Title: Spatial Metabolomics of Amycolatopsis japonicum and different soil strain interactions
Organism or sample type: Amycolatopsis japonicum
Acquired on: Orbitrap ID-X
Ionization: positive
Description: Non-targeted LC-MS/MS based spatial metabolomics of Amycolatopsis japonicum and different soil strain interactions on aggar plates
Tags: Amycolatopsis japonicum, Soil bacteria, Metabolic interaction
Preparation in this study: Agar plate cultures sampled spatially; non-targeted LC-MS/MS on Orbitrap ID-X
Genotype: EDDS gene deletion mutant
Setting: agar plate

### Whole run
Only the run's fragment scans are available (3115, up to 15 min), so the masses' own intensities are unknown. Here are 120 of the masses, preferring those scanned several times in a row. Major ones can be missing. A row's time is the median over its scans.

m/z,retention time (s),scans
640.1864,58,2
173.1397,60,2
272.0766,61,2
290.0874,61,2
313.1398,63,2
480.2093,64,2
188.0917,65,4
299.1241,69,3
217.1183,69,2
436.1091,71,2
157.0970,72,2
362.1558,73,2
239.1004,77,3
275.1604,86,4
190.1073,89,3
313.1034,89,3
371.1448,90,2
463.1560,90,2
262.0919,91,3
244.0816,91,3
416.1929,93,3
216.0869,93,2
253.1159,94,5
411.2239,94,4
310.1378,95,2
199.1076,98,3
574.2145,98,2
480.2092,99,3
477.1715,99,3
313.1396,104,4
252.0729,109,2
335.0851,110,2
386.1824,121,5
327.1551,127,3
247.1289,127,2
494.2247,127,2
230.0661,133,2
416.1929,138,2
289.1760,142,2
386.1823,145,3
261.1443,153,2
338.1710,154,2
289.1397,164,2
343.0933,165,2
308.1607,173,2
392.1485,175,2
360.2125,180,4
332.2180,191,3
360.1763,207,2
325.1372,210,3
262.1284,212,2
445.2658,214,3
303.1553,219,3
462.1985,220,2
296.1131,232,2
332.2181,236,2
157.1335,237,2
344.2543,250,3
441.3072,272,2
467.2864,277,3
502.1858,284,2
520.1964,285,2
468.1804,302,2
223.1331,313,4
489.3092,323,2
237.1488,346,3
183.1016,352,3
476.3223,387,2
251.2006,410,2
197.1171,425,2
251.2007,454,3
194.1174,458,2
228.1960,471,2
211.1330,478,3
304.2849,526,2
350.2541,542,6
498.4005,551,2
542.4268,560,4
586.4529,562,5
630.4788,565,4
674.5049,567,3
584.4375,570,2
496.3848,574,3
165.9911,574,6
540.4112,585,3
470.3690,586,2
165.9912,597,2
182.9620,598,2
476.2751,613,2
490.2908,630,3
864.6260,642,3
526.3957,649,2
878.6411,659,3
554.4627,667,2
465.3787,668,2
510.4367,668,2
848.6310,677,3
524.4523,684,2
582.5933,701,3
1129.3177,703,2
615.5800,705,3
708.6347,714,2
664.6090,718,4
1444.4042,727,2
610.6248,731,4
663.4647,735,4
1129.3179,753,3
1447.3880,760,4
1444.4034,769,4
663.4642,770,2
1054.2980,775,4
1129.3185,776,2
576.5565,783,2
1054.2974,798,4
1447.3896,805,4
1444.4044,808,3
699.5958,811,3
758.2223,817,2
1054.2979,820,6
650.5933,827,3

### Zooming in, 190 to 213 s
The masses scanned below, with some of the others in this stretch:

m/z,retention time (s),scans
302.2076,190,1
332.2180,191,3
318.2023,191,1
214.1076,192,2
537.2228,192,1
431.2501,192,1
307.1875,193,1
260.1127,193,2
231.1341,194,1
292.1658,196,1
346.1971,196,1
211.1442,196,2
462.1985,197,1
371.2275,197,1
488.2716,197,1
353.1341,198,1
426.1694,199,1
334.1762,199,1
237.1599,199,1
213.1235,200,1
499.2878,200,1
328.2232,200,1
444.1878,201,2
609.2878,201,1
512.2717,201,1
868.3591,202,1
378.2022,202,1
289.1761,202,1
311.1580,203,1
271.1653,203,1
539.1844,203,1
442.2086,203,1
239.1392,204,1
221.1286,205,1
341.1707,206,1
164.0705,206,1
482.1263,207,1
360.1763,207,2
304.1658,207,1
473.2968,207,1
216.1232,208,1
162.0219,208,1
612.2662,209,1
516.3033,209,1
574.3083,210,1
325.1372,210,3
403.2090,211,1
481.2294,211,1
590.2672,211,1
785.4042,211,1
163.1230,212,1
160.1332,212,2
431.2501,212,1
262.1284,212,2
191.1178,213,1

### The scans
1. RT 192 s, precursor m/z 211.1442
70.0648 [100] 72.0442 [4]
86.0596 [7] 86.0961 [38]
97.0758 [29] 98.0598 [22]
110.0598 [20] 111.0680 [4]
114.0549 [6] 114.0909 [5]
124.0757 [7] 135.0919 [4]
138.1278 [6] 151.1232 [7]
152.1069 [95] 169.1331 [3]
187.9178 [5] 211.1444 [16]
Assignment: [M+H]+ of C11H18N2O2; probably Cyclo(proline-leucine), CC(C)CC1NC(=O)C2CCCN2C1=O or a near isomer. (p = 0.77).
Fragment ions:
m/z 211.1444 C11H19N2O2+ precursor
m/z 152.1069 C9H14NO+ (C2H5NO lost)
m/z 151.1232 C9H15N2+ (C2H4O2 lost)
m/z 138.1278 C9H16N+ (C2H3NO2 lost)
m/z 135.0919 C8H11N2+ (C3H8O2 lost)
m/z 124.0757 C7H10NO+ (C4H9NO lost)
m/z 114.0909 C6H12NO+ (C5H7NO lost)
m/z 114.0549 C5H8NO2+ (C6H11N lost)
m/z 110.0598 C6H8NO+ (C5H11NO lost)
m/z 98.0598 C5H8NO+ (C6H11NO lost)
m/z 97.0758 C5H9N2+ (C6H10O2 lost)
m/z 86.0961 C5H12N+ (C6H7NO2 lost)
m/z 86.0596 C4H8NO+ (C7H11NO lost)
m/z 72.0442 C3H6NO+ (C8H13NO lost)
m/z 70.0648 C4H8N+ (C7H11NO2 lost)

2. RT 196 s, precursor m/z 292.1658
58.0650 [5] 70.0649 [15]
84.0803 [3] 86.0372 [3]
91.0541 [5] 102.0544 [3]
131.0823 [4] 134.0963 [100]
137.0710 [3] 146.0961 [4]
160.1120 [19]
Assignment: Formula only (level 4): ion C15H22N3O3+; adduct uncertain.
Fragment ions:
m/z 160.1120 C11H14N+ (C4H8N2O3 lost)
m/z 134.0963 C9H12N+ (C6H10N2O3 lost)
m/z 91.0541 C7H7+
m/z 70.0649 C4H8N+
m/z 58.0650 C3H8N+

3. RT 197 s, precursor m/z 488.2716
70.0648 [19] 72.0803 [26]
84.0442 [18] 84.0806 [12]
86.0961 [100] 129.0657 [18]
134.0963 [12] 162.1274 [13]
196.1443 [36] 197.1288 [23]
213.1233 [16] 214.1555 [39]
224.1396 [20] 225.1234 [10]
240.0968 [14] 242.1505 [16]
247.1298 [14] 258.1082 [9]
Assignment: C21H38N5O8+; most likely C21H37N5O8 as [M+H]+. No structure assigned. (p = 0.94).
Fragment ions:
m/z 258.1082 C10H16N3O5+
m/z 240.0968 C10H14N3O4+
m/z 225.1234 C11H17N2O3+
m/z 224.1396 C11H18N3O2+
m/z 214.1555 C10H20N3O2+
m/z 213.1233 C10H17N2O3+
m/z 197.1288 C10H17N2O2+
m/z 196.1443 C10H18N3O+
m/z 162.1274 C11H16N+
m/z 134.0963 C9H12N+
m/z 129.0657 C5H9N2O2+
m/z 86.0961 C5H12N+
m/z 84.0806 C5H10N+
m/z 84.0442 C4H6NO+
m/z 72.0803 C4H10N+
m/z 70.0648 C4H8N+
Candidates for C21H37N5O8 [M+H]+, with the chance of each:
CC(C)CC(NC(=O)C(N)CCC(N)=O)C(=O)NC(C(=O)NC(CCC(=O)O)C(=O)O)C(C)C (in silico), p=11%
CCC(C)C(NC(=O)C(N)CCC(N)=O)C(=O)NC(C(=O)NC(CCC(=O)O)C(=O)O)C(C)C (in silico), p=3%
none of these, p=86%

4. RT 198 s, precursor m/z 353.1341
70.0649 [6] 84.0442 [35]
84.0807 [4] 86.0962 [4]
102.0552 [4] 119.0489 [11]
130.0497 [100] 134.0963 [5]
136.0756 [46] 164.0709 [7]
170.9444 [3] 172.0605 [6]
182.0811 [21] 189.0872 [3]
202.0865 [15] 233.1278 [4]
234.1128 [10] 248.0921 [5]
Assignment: C16H21N2O7+; most likely C16H20N2O7 as [M+H]+. No structure assigned. (p = 0.97). Likely class: Carboxylic acids and derivatives.
Fragment ions:
m/z 248.0921 C13H14NO4+ (C3H7NO3 lost)
m/z 234.1128 C13H16NO3+ (C3H5NO4 lost)
m/z 202.0865 C12H12NO2+ (C4H9NO5 lost)
m/z 182.0811 C9H12NO3+ (C7H9NO4 lost)
m/z 172.0605 C7H10NO4+ (C9H11NO3 lost)
m/z 164.0709 C9H10NO2+ (C7H11NO5 lost)
m/z 136.0756 C8H10NO+
m/z 134.0963 C9H12N+
m/z 130.0497 C5H8NO3+
m/z 119.0489 C8H7O+
m/z 86.0962 C5H12N+
m/z 84.0442 C4H6NO+
m/z 70.0649 C4H8N+
Candidates for C16H20N2O7 [M+H]+, with the chance of each:
CC(=O)NC(CCC(=O)NC(Cc1ccc(O)cc1)C(=O)O)C(=O)O (in silico), p=21%
none of these, p=79%

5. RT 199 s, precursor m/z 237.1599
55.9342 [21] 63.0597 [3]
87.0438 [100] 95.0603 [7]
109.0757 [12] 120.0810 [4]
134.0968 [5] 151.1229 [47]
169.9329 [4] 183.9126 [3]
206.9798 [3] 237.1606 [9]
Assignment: Ion formula C13H21N2O2+; adduct and structure open. (p = 0.99).
Fragment ions:
m/z 237.1606 C13H21N2O2+ precursor
m/z 151.1229 C9H15N2+ (C4H6O2 lost)
m/z 134.0968 C9H12N+ (C4H9NO2 lost)
m/z 109.0757 C6H9N2+ (C7H12O2 lost)
m/z 95.0603 C5H7N2+ (C8H14O2 lost)
m/z 87.0438 C4H7O2+ (C9H14N2 lost)

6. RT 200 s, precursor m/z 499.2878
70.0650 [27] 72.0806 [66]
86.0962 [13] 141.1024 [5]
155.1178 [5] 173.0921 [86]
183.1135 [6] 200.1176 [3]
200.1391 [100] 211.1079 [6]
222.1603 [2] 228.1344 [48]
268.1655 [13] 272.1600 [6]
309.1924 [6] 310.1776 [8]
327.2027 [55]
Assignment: C22H39N6O7+; most likely C22H38N6O7 as [M+H]+. No structure assigned. (p = 0.99).
Fragment ions:
m/z 327.2027 C15H27N4O4+ (C7H12N2O3 lost)
m/z 309.1924 C15H25N4O3+ (C7H14N2O4 lost)
m/z 272.1600 C12H22N3O4+
m/z 268.1655 C13H22N3O3+
m/z 228.1344 C10H18N3O3+
m/z 211.1079 C10H15N2O3+
m/z 200.1391 C9H18N3O2+
m/z 183.1135 C9H15N2O2+
m/z 173.0921 C7H13N2O3+
m/z 155.1178 C8H15N2O+
m/z 141.1024 C7H13N2O+
m/z 86.0962 C5H12N+
m/z 72.0806 C4H10N+
m/z 70.0650 C4H8N+

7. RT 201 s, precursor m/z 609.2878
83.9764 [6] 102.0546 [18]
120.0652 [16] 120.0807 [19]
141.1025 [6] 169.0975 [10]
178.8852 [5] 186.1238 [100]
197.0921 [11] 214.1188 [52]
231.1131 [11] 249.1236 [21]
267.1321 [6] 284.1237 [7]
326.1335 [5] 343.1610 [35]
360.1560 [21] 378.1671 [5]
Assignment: Small ions: 141.1025 C7H13N2O+, 120.0807 C8H10N+, 120.0652 C4H10NO3+, 102.0546 C4H8NO2+. No formula scored well. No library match.

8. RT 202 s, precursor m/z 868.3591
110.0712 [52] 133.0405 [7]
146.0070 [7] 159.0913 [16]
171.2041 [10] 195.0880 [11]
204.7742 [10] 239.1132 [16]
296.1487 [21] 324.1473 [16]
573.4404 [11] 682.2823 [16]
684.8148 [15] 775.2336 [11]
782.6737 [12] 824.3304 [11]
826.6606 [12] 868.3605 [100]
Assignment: C38H58N7O12S2+; most likely C19H27N3O6S as [2M+NH4]+. No structure assigned. This ion alone may not settle the call. (p = 0.92).
Fragment ions:
m/z 868.3605 C38H58N7O12S2+ precursor
m/z 824.3304 C36H54N7O11S2+ (C2H4O lost)
m/z 682.2823 C32H48N3O9S2+ (C6H10N4O3 lost)
m/z 573.4404 C36H55N5O+•
m/z 195.0880 C8H11N4O2+
m/z 159.0913 C10H11N2+
m/z 110.0712 C5H8N3+

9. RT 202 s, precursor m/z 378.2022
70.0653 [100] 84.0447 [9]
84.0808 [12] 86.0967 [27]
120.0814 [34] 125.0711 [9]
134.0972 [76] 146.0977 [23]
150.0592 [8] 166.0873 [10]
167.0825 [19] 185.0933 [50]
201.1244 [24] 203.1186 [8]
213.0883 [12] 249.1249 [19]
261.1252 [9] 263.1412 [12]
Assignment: C19H28N3O5+; most likely C19H27N3O5 as [M+H]+. No structure assigned. (p = 0.78). Likely class: Carboxylic acids and derivatives.
Fragment ions:
m/z 263.1412 C17H17N3+•
m/z 249.1249 C16H15N3+•
m/z 134.0972 C9H12N+
m/z 125.0711 C6H9N2O+
m/z 120.0814 C8H10N+
m/z 86.0967 C5H12N+
m/z 84.0808 C5H10N+
m/z 84.0447 C4H6NO+
m/z 70.0653 C4H8N+
Candidates for C19H27N3O5 [M+H]+, with the chance of each:
CNC(Cc1ccccc1)C(=O)NC(C(=O)N1CCCC1C(=O)O)C(C)O (in silico), p=14%
none of these, p=86%

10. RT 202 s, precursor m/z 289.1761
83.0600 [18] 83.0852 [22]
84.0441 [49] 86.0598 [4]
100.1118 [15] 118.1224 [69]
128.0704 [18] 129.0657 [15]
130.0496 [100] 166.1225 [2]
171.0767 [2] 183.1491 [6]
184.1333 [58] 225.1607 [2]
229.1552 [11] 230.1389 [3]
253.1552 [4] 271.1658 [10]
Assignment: C13H25N2O5+; most likely C13H24N2O5 as [M+H]+. No structure assigned. (p = 0.99).
Fragment ions:
m/z 229.1552 C11H21N2O3+ (C2H4O2 lost)
m/z 184.1333 C10H18NO2+ (C3H7NO3 lost)
m/z 183.1491 C10H19N2O+ (C3H6O4 lost)
m/z 130.0496 C5H8NO3+ (C8H17NO2 lost)
m/z 129.0657 C5H9N2O2+ (C8H16O3 lost)
m/z 128.0704 C6H10NO2+ (C7H15NO3 lost)
m/z 118.1224 C6H16NO+ (C7H9NO4 lost)
m/z 100.1118 C6H14N+ (C7H11NO5 lost)
m/z 84.0441 C4H6NO+
m/z 83.0852 C6H11+
m/z 83.0600 C4H7N2+

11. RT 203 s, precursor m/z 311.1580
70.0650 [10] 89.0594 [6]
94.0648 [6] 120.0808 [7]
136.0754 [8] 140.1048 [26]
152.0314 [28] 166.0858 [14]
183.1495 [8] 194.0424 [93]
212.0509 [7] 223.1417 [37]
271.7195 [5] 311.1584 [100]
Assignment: Appears at about the same time as scan 10, and together they fit one molecule, C13H24N2O5, as [M+H]+ there and [M+Na]+ here. So this ion is probably C13H24N2NaO5+.
Fragment ions:
m/z 311.1584 C13H24N2NaO5+ precursor
m/z 223.1417 C10H20N2NaO2+ (C3H4O3 lost)
m/z 194.0424 C7H9NNaO4+ (C6H15NO lost)
m/z 183.1495 C10H19N2O+ (C3H5NaO4 lost)
m/z 166.0858 C9H12NO2+
m/z 152.0314 C5H7NNaO3+ (C8H17NO2 lost)
m/z 140.1048 C6H15NNaO+ (C7H9NO4 lost)
m/z 136.0754 C8H10NO+
m/z 120.0808 C8H10N+
m/z 94.0648 C6H8N+
m/z 89.0594 C4H9O2+
m/z 70.0650 C4H8N+

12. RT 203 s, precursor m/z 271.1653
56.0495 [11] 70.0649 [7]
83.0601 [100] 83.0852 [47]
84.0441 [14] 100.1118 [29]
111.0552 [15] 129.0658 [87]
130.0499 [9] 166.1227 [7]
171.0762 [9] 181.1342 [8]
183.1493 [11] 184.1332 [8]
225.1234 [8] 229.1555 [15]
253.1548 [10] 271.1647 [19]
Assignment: Appears at about the same time as scan 10, and together they fit one molecule, C13H24N2O5, as [M+H]+ there and [M+H-H2O]+ here. The ion is then C13H23N2O4+.
Fragment ions:
m/z 271.1647 C13H23N2O4+ precursor
m/z 253.1548 C13H21N2O3+ (H2O lost)
m/z 225.1234 C11H17N2O3+ (C2H6O lost)
m/z 184.1332 C10H18NO2+ (C3H5NO2 lost)
m/z 183.1493 C10H19N2O+ (C3H4O3 lost)
m/z 181.1342 C10H17N2O+ (C3H6O3 lost)
m/z 171.0762 C7H11N2O3+ (C6H12O lost)
m/z 166.1227 C10H16NO+ (C3H7NO3 lost)
m/z 130.0499 C5H8NO3+ (C8H15NO lost)
m/z 129.0658 C5H9N2O2+ (C8H14O2 lost)
m/z 111.0552 C5H7N2O+ (C8H16O3 lost)
m/z 100.1118 C6H14N+ (C7H9NO4 lost)
m/z 84.0441 C4H6NO+ (C9H17NO3 lost)
m/z 83.0852 C6H11+ (C7H12N2O4 lost)
m/z 83.0601 C4H7N2+ (C9H16O4 lost)
m/z 70.0649 C4H8N+
m/z 56.0495 C3H6N+

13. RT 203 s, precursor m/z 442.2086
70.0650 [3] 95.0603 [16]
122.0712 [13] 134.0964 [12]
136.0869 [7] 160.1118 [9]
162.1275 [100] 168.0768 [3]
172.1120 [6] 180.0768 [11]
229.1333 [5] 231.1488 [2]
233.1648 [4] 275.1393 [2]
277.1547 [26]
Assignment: Tentative formulas, best first: C22H28N5O5+ 0.54. Top candidate: [M+H]+ of C22H27N5O5. Under C22H28N5O5+: peaks explained: 277.1547 C15H21N2O3+, 229.1333 C14H17N2O+, 180.0768 C8H10N3O2+, 172.1120 C12H14N+, 162.1275 C11H16N+, 160.1118 C11H14N+, 136.0869 C7H10N3+, 134.0964 C9H12N+, 122.0712 C6H8N3+, 95.0603 C5H7N2+. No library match.

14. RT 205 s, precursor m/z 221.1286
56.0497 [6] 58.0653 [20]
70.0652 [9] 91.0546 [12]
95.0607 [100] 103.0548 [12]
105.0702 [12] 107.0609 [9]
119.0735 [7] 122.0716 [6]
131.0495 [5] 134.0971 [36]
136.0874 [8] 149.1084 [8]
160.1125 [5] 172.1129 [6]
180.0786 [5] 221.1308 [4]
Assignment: C12H17N2O2+; most likely C12H16N2O2 as [M+H]+. No structure assigned. (p = 0.72).
Fragment ions:
m/z 160.1125 C11H14N+ (CH3NO2 lost)
m/z 134.0971 C9H12N+ (C3H5NO2 lost)
m/z 131.0495 C9H7O+ (C3H10N2O lost)
m/z 107.0609 C6H7N2+ (C6H10O2 lost)
m/z 105.0702 C8H9+ (C4H8N2O2 lost)
m/z 103.0548 C8H7+ (C4H10N2O2 lost)
m/z 95.0607 C5H7N2+ (C7H10O2 lost)
m/z 91.0546 C7H7+ (C5H10N2O2 lost)
m/z 70.0652 C4H8N+ (C8H9NO2 lost)
m/z 58.0653 C3H8N+ (C9H9NO2 lost)
m/z 56.0497 C3H6N+ (C9H11NO2 lost)

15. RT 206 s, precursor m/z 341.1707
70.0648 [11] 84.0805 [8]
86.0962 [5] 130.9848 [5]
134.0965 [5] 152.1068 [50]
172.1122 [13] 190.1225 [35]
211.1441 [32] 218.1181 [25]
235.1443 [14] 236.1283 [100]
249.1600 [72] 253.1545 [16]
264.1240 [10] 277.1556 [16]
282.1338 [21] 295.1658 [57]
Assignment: C16H25N2O6+; most likely C16H24N2O6 as [M+H]+. No structure assigned. (p = 0.87).
Fragment ions:
m/z 295.1658 C15H23N2O4+ (CH2O2 lost)
m/z 282.1338 C14H20NO5+ (C2H5NO lost)
m/z 253.1545 C13H21N2O3+ (C3H4O3 lost)
m/z 249.1600 C14H21N2O2+ (C2H4O4 lost)
m/z 236.1283 C13H18NO3+ (C3H7NO3 lost)
m/z 235.1443 C13H19N2O2+ (C3H6O4 lost)
m/z 218.1181 C13H16NO2+ (C3H9NO4 lost)
m/z 211.1441 C11H19N2O2+ (C5H6O4 lost)
m/z 190.1225 C12H16NO+ (C4H9NO5 lost)
m/z 172.1122 C12H14N+ (C4H11NO6 lost)
m/z 152.1068 C9H14NO+ (C7H11NO5 lost)
m/z 134.0965 C9H12N+
m/z 86.0962 C5H12N+
m/z 84.0805 C5H10N+
m/z 70.0648 C4H8N+

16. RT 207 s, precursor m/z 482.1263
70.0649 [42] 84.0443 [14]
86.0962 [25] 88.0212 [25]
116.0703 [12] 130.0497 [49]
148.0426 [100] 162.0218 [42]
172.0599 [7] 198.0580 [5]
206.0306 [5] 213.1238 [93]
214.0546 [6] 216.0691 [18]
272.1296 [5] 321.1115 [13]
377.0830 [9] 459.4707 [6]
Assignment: Small ions: 130.0497 C5H8NO3+, 116.0703 C5H10NO2+, 86.0962 C5H12N+, 84.0443 C4H6NO+, 70.0649 C4H8N+. No formula scored well. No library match.

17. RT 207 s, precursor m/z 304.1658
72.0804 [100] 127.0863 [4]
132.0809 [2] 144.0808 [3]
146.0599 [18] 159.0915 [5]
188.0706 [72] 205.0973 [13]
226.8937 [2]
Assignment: [M+H]+ of C16H21N3O3. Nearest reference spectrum Val-trp, CC(C)C(N)C(=O)NC(Cc1c[nH]c2ccccc12)C(=O)O; the fit is partial, so an isomer is as likely.
Fragment ions:
m/z 205.0973 C11H13N2O2+ (C5H9NO lost)
m/z 188.0706 C11H10NO2+ (C5H12N2O lost)
m/z 159.0915 C10H11N2+ (C6H11NO3 lost)
m/z 146.0599 C9H8NO+ (C7H14N2O2 lost)
m/z 144.0808 C10H10N+ (C6H12N2O3 lost)
m/z 132.0809 C9H10N+ (C7H12N2O3 lost)
m/z 127.0863 C6H11N2O+ (C10H11NO2 lost)
m/z 72.0804 C4H10N+

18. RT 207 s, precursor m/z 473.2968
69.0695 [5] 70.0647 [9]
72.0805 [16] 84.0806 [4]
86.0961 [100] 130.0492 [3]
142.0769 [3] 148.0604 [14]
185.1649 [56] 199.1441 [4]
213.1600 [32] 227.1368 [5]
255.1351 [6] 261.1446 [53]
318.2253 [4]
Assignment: C22H41N4O7+; most likely C22H40N4O7 as [M+H]+. No structure assigned. (p = 0.97).
Fragment ions:
m/z 261.1446 C11H21N2O5+
m/z 213.1600 C11H21N2O2+
m/z 185.1649 C10H21N2O+
m/z 148.0604 C5H10NO4+
m/z 86.0961 C5H12N+
m/z 72.0805 C4H10N+
m/z 70.0647 C4H8N+
m/z 69.0695 C5H9+

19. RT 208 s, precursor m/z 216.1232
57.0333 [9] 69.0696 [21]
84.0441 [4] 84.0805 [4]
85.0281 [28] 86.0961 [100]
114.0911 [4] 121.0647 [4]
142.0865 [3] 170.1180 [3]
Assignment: Level 3: related to the [M+H]+ ion of 2-(3-carboxypropanoylamino)-3-methylpentanoic acid, CCC(C)C(NC(=O)CCC(=O)O)C(=O)O, with -O (-15.9949 Da). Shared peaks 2, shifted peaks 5. That gives C10H17NO4 ([M+H]+). The link is tentative.
Fragment ions:
m/z 170.1180 C9H16NO2+ (CH2O2 lost)
m/z 86.0961 C5H12N+ (C5H6O4 lost)
m/z 85.0281 C4H5O2+ (C6H13NO2 lost)
m/z 84.0441 C4H6NO+ (C6H12O3 lost)
m/z 69.0696 C5H9+ (C5H9NO4 lost)
m/z 57.0333 C3H5O+ (C7H13NO3 lost)

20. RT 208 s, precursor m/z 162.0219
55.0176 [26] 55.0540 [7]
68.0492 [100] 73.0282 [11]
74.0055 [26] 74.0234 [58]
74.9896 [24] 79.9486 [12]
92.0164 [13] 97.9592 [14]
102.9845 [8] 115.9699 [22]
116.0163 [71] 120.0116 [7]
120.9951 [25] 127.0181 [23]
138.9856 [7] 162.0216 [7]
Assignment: Ion formula C5H8NO3S+; adduct and structure open. (p = 0.99).
Fragment ions:
m/z 162.0216 C5H8NO3S+ precursor
m/z 120.9951 C3H5O3S+ (C2H3N lost)
m/z 120.0116 C3H6NO2S+ (C2H2O lost)
m/z 116.0163 C4H6NOS+ (CH2O2 lost)
m/z 102.9845 C3H3O2S+ (C2H5NO lost)
m/z 92.0164 C2H6NOS+ (C3H2O2 lost)
m/z 74.9896 C2H3OS+ (C3H5NO2 lost)
m/z 74.0234 C2H4NO2+ (C3H4OS lost)
m/z 74.0055 C2H4NS+ (C3H4O3 lost)
m/z 73.0282 C3H5O2+ (C2H3NOS lost)
m/z 68.0492 C4H6N+ (CH2O3S lost)
m/z 55.0540 C4H7+ (CHNO3S lost)
m/z 55.0176 C3H3O+ (C2H5NO2S lost)

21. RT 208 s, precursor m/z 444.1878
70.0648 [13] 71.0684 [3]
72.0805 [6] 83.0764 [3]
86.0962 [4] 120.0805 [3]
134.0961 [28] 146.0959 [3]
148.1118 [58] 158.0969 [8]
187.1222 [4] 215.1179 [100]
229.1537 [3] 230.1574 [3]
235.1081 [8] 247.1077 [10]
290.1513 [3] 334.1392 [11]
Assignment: Small ions: 148.1118 C10H14N+, 134.0961 C9H12N+, 72.0805 C4H10N+, 70.0648 C4H8N+. No formula scored well. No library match.

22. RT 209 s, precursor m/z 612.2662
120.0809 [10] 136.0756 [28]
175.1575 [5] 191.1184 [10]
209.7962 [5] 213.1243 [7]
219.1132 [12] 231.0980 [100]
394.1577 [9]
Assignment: C30H38N5O9+; most likely C30H37N5O9 as [M+H]+. No structure assigned. (p = 0.99).
Fragment ions:
m/z 231.0980 C9H15N2O5+
m/z 219.1132 C12H15N2O2+
m/z 191.1184 C11H15N2O+
m/z 136.0756 C8H10NO+
m/z 120.0809 C8H10N+
Candidates for C30H37N5O9 [M+H]+, with the chance of each:
CC(N)C(=O)NC(Cc1ccccc1)C(=O)NC(Cc1ccc(O)cc1)C(=O)N1CCCC1C(=O)NC(CC(=O)O)C(=O)O (in silico), p=11%
CC(NC(=O)C(N)Cc1ccccc1)C(=O)NC(Cc1ccc(O)cc1)C(=O)N1CCCC1C(=O)NC(CC(=O)O)C(=O)O (in silico), p=3%
none of these, p=86%

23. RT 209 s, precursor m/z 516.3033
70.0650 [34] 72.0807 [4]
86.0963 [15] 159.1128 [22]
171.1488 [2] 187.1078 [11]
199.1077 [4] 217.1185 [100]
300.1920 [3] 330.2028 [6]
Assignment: C23H42N5O8+; most likely C23H41N5O8 as [M+H]+. No structure assigned. (p = 0.99).
Fragment ions:
m/z 217.1185 C9H17N2O4+
m/z 199.1077 C9H15N2O3+
m/z 187.1078 C8H15N2O3+
m/z 159.1128 C7H15N2O2+
m/z 86.0963 C5H12N+
m/z 70.0650 C4H8N+

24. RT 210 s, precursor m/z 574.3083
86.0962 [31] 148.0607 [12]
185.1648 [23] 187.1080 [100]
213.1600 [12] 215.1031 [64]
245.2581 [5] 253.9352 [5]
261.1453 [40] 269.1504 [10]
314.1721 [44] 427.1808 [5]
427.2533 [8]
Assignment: Ion formula probably C25H44N5O10+. (p = 0.64).
Fragment ions:
m/z 427.1808 C18H27N4O8+ (C7H17NO2 lost)
m/z 245.2581 C14H33N2O+
m/z 215.1031 C9H15N2O4+
m/z 213.1600 C11H21N2O2+
m/z 187.1080 C8H15N2O3+
m/z 185.1648 C10H21N2O+
m/z 86.0962 C5H12N+
Candidates for C25H43N5O10 [M+H]+, with the chance of each:
CCC(NC(=O)C(NC(=O)C(N)C(C)C)C(C)CC)C(=O)NC(CCC(=O)O)C(=O)NC(CCC(=O)O)C(=O)O (in silico), p=7%
CC(C)CC(N)C(=O)NC(C(=O)NC(CC(=O)O)C(=O)NC(C(=O)NC(CCC(=O)O)C(=O)O)C(C)C)C(C)C (in silico), p=3%
none of these, p=90%

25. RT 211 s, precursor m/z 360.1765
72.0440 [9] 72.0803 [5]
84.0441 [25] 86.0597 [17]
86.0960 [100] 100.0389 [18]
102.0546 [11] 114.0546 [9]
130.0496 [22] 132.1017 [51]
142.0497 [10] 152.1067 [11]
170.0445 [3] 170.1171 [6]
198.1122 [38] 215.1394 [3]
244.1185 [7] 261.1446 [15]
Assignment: C15H26N3O7+; most likely C15H25N3O7 as [M+H]+. No structure assigned. (p = 0.97).
Fragment ions:
m/z 261.1446 C11H21N2O5+ (C4H5NO2 lost)
m/z 244.1185 C11H18NO5+ (C4H8N2O2 lost)
m/z 198.1122 C10H16NO3+ (C5H10N2O4 lost)
m/z 170.1171 C9H16NO2+ (C6H10N2O5 lost)
m/z 152.1067 C9H14NO+
m/z 142.0497 C6H8NO3+
m/z 132.1017 C6H14NO2+
m/z 130.0496 C5H8NO3+
m/z 114.0546 C5H8NO2+
m/z 102.0546 C4H8NO2+
m/z 100.0389 C4H6NO2+
m/z 86.0960 C5H12N+
m/z 86.0597 C4H8NO+
m/z 84.0441 C4H6NO+
m/z 72.0803 C4H10N+
m/z 72.0440 C3H6NO+
Candidates for C15H25N3O7 [M+H]+, with the chance of each:
CC(=O)NCC(=O)NC(CCC(=O)NC(CC(C)C)C(=O)O)C(=O)O (in silico), p=12%
none of these, p=88%

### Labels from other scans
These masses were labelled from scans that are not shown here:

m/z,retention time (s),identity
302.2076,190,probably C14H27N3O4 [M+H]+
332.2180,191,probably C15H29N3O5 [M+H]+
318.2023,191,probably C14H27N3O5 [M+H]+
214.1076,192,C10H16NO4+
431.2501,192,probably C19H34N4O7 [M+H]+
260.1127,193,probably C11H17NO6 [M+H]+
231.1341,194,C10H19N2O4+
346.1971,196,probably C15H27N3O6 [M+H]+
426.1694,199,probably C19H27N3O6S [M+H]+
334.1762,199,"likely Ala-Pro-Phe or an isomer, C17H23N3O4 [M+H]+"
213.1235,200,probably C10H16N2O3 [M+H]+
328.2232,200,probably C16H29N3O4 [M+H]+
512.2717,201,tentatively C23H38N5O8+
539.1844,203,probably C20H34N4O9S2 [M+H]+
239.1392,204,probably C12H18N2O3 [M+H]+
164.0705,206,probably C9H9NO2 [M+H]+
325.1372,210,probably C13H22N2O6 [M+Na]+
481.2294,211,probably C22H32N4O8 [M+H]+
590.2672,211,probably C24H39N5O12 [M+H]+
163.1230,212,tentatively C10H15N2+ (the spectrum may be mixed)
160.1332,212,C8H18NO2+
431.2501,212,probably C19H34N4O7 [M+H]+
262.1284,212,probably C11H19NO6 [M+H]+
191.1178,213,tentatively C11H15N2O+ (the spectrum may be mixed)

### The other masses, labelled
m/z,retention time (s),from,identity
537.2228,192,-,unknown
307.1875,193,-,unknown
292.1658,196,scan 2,C15H22N3O3+
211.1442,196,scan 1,"likely Cyclo(proline-leucine) or an isomer, C11H18N2O2 [M+H]+"
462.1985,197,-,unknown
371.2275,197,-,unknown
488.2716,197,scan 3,probably C21H37N5O8 [M+H]+
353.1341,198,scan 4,probably C16H20N2O7 [M+H]+
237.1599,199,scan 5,C13H21N2O2+
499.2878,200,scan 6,probably C22H38N6O7 [M+H]+
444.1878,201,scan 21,unknown
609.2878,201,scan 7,unknown
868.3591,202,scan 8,probably C19H27N3O6S [2M+NH4]+
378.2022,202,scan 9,probably C19H27N3O5 [M+H]+
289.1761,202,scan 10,probably C13H24N2O5 [M+H]+
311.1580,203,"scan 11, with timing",probably [M+Na]+ of the molecule that gives 289.1761 (C13H24N2O5)
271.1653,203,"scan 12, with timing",probably [M+H-H2O]+ of the molecule that gives 289.1761 (C13H24N2O5)
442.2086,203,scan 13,unknown
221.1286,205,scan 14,probably C12H16N2O2 [M+H]+
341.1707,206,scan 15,probably C16H24N2O6 [M+H]+
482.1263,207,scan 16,unknown
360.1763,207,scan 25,probably C15H25N3O7 [M+H]+
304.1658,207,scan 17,"tentatively Val-trp or an isomer, C16H21N3O3 [M+H]+"
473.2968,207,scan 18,probably C22H40N4O7 [M+H]+
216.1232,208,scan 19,probably C10H17NO4 [M+H]+
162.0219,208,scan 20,C5H8NO3S+
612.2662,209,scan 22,probably C30H37N5O9 [M+H]+
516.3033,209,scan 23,probably C23H41N5O8 [M+H]+
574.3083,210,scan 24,tentatively C25H44N5O10+
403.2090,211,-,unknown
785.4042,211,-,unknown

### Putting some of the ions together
- At 202 s, 3 masses probably come from one molecule, C13H24N2O5: 289.1761 [M+H]+, 311.1580 [M+Na]+ and 271.1653 [M+H-H2O]+.